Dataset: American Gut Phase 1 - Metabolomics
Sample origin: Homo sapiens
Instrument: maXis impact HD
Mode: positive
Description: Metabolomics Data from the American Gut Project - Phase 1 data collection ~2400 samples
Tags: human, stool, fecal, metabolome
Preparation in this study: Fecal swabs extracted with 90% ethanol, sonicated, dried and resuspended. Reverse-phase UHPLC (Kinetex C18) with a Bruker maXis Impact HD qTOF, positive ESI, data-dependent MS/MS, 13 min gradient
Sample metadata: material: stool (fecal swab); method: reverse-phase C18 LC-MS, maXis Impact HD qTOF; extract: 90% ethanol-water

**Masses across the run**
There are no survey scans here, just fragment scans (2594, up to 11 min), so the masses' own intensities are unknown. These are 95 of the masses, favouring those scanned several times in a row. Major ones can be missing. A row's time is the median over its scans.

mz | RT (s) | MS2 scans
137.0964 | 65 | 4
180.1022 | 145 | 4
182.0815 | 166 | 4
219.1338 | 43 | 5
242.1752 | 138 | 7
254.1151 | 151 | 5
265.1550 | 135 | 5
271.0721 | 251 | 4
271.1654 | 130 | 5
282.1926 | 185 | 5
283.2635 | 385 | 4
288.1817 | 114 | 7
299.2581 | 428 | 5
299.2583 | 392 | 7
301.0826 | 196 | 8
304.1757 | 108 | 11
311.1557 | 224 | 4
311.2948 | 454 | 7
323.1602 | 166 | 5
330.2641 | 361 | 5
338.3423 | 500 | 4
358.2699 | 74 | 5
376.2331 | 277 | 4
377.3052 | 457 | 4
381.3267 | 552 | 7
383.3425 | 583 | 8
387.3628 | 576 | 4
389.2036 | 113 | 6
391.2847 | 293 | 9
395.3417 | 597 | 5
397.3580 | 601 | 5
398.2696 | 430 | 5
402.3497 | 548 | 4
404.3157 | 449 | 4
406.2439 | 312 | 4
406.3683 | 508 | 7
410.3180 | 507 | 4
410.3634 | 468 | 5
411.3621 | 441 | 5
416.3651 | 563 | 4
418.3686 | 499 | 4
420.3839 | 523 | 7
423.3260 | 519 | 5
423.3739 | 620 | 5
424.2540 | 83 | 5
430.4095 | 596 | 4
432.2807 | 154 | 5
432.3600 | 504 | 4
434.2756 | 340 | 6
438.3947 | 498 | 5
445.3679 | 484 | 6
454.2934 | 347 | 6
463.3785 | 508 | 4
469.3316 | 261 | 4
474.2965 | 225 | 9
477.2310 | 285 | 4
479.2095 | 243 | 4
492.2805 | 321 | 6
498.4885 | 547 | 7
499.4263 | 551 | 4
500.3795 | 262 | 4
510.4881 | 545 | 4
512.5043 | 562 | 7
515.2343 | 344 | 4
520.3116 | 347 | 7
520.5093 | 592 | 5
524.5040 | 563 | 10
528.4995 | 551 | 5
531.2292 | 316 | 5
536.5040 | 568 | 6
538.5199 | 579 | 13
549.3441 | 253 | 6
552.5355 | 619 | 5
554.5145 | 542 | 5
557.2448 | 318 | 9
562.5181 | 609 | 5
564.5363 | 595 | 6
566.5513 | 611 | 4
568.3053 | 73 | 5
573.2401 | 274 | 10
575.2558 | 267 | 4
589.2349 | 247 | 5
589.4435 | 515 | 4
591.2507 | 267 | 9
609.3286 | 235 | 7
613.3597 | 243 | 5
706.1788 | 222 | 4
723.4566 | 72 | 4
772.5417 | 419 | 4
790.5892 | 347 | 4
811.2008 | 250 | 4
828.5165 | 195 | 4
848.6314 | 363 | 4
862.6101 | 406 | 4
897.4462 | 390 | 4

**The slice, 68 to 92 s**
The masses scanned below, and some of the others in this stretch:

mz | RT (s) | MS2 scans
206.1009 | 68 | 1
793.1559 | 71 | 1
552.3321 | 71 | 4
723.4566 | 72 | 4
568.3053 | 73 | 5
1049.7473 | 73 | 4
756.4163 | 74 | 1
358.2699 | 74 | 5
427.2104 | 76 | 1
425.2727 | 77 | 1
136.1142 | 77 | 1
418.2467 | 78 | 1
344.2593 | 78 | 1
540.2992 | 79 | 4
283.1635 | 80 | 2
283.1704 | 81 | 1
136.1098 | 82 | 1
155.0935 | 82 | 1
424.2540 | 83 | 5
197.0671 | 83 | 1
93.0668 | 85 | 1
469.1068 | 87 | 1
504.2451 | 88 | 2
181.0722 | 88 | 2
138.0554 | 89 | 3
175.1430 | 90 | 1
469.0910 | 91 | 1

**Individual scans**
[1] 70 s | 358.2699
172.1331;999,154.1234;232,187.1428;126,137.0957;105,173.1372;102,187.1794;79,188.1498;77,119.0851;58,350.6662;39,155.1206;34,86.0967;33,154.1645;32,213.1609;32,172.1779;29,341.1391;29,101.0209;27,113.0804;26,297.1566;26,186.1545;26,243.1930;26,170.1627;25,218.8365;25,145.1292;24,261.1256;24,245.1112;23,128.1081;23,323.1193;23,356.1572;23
Best ion formula, uncertain: C18H36N3O4+. Confidence 0.57.
Assigned peaks:
- 172.1331 C9H18NO2+ loss of C9H18N2O2
- 154.1234 C9H16NO+
- 137.0957 C9H13O+
- 119.0851 C9H11+

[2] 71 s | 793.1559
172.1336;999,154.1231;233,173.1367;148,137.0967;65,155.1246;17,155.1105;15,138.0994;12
Fragments with one fitting formula: 172.1336 C9H18NO2+, 154.1231 C9H16NO+, 137.0967 C9H13O+. Formula: undetermined. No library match.

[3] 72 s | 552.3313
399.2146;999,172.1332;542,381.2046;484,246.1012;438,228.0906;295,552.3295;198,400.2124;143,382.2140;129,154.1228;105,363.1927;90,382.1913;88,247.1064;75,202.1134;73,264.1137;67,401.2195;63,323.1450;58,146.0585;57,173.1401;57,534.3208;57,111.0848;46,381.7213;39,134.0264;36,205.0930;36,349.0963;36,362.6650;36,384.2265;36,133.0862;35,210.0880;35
Fragments with one fitting formula: 173.1401 C7H17N4O+, 172.1332 C9H18NO2+, 154.1228 C9H16NO+. Formula: undetermined. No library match.

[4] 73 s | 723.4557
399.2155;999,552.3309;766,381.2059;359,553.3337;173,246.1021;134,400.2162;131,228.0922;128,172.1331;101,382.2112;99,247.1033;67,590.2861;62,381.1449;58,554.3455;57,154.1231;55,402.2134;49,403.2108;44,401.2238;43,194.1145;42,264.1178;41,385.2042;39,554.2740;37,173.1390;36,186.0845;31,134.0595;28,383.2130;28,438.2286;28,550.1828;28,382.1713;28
Fragments with one fitting formula: 172.1331 C9H18NO2+, 154.1231 C9H16NO+. Formula: undetermined. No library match.

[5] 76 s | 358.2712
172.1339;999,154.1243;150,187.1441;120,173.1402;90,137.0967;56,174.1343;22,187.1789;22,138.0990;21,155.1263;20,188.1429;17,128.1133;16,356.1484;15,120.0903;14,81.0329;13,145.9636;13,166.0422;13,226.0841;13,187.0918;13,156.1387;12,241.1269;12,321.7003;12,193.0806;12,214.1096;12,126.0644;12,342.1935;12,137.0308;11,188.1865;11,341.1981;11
Fragments with one fitting formula: 172.1339 C9H18NO2+, 137.0967 C9H13O+. Formula: undetermined. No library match.

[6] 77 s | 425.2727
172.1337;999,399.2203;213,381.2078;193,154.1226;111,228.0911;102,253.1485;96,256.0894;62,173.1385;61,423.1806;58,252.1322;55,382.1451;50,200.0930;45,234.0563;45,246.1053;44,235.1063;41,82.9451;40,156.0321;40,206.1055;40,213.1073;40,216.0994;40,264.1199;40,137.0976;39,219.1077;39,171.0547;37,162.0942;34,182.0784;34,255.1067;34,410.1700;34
Fragments with one fitting formula: 172.1337 C9H18NO2+, 154.1226 C9H16NO+. Formula: undetermined. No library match.

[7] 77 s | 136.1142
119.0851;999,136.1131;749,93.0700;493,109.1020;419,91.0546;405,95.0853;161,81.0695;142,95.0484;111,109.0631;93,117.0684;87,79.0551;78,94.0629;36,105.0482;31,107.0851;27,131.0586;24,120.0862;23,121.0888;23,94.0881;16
Fragments with one fitting formula: 91.0546 C7H7+. Formula: undetermined. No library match.

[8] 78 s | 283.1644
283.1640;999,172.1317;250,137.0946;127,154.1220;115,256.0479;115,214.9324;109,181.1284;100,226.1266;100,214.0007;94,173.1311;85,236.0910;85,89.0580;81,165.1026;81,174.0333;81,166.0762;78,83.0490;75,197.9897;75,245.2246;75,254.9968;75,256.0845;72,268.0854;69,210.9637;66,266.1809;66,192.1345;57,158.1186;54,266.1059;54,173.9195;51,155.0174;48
Precursor loses C5H7NO3 to 154.1220. Fragments with one fitting formula: 165.1026 C9H13N2O+, 83.0490 C5H7O+. Formula: undetermined. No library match.

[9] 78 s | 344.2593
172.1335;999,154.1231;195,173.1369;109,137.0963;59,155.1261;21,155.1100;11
Fragments with one fitting formula: 172.1335 C9H18NO2+, 154.1231 C9H16NO+, 137.0963 C9H13O+. Tentative formulas, best first: C22H34NO2+ 0.47. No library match.

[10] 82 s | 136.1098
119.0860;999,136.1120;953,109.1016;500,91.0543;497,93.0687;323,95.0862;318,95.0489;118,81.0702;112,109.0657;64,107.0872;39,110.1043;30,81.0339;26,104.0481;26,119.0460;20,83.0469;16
Formula: undetermined. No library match.

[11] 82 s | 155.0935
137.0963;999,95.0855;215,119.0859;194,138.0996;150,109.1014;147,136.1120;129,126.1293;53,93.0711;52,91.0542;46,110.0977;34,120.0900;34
Fragments with one fitting formula: 109.1014 C8H13+, 95.0855 C7H11+. Formula: undetermined. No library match.

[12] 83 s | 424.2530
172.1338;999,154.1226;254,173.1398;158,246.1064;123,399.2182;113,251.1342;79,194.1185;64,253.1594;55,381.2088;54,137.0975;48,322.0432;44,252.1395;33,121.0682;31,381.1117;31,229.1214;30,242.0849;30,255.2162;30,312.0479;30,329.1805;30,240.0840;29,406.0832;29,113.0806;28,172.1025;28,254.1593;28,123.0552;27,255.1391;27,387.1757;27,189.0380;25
Fragments with one fitting formula: 172.1338 C9H18NO2+, 154.1226 C9H16NO+. Tentative formulas, best first: C23H38NO4S+ 0.08. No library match.

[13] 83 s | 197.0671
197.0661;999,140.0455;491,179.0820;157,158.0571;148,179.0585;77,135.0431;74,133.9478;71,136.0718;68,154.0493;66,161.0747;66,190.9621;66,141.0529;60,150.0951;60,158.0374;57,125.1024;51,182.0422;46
C7H9N4O3+; most likely C7H8N4O3 as [M+H]+. No structure assigned. Confidence 0.93.
Ranked candidates for C7H8N4O3 [M+H]+:
- 1,7-dimethyluric acid, Cn1c(=O)[nH]c2[nH]c(=O)n(C)c2c1=O, p=39%
- 1,9-dimethyluric acid, Cn1c(=O)[nH]c2c([nH]c(=O)n2C)c1=O, p=6%
- COc1nc2[nH]c(O)nc2c(=O)n1C (in silico), p=5%
- something else, p=50%
Assigned peaks:
- 197.0661 precursor
- 158.0571 C5H8N3O3+ loss of C2HN
- 141.0529 C5H7N3O2+•
- 140.0455 C5H6N3O2+ loss of C2H3NO
- 135.0431 C6H5N3O+•

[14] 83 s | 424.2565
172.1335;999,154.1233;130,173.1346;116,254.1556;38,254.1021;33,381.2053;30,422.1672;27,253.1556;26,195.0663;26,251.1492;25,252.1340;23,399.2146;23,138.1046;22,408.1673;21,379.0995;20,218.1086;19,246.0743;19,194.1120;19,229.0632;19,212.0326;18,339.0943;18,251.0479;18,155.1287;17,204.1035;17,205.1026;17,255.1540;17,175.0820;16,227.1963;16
Fragments with one fitting formula: 172.1335 C9H18NO2+, 154.1233 C9H16NO+. Formula: undetermined. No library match.

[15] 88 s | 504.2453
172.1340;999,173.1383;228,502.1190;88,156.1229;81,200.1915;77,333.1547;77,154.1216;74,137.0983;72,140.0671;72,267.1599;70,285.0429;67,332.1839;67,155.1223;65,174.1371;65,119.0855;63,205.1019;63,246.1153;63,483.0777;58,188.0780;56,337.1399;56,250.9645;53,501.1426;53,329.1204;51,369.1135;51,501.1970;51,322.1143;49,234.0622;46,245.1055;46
Fragments with one fitting formula: 172.1340 C9H18NO2+, 119.0855 C9H11+. Formula: undetermined. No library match.

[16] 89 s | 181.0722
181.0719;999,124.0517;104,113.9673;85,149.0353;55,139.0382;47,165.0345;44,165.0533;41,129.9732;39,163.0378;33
Best ion formula, uncertain: C7H9N4O2+.

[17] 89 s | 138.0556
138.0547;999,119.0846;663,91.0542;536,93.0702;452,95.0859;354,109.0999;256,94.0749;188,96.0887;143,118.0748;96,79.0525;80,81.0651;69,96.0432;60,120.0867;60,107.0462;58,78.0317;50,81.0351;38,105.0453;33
Fragments with one fitting formula: 91.0542 C7H7+. Formula: undetermined. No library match.

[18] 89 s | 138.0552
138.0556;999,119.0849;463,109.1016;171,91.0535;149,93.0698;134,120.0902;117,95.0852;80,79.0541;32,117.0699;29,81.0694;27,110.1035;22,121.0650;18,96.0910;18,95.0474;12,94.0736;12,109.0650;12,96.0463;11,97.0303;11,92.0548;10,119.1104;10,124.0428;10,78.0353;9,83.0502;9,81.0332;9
Ion formula C7H8NO2+; adduct and structure open. A better scan would help confirm this.

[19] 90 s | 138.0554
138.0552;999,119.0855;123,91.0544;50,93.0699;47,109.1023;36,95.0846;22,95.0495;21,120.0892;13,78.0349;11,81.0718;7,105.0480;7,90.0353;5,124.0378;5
Best ion formula, uncertain: C7H8NO2+. This spectrum alone may not be enough to confirm it.

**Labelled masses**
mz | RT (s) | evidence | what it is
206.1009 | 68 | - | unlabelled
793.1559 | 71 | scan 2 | unlabelled
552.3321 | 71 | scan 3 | unlabelled
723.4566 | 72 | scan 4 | unlabelled
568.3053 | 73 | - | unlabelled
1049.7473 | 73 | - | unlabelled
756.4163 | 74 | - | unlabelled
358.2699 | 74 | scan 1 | tentatively C18H36N3O4+
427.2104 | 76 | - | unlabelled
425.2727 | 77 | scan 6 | unlabelled
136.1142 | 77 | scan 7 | unlabelled
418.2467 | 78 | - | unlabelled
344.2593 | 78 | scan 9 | unlabelled
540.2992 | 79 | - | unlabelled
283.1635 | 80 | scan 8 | unlabelled
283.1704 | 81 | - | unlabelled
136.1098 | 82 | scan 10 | unlabelled
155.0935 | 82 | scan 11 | unlabelled
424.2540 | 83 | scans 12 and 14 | unlabelled
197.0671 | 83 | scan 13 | probably C7H8N4O3 [M+H]+
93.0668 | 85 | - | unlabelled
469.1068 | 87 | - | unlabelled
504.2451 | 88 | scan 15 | unlabelled
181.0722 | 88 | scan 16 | tentatively C7H9N4O2+
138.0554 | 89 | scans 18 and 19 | probably C7H8NO2+
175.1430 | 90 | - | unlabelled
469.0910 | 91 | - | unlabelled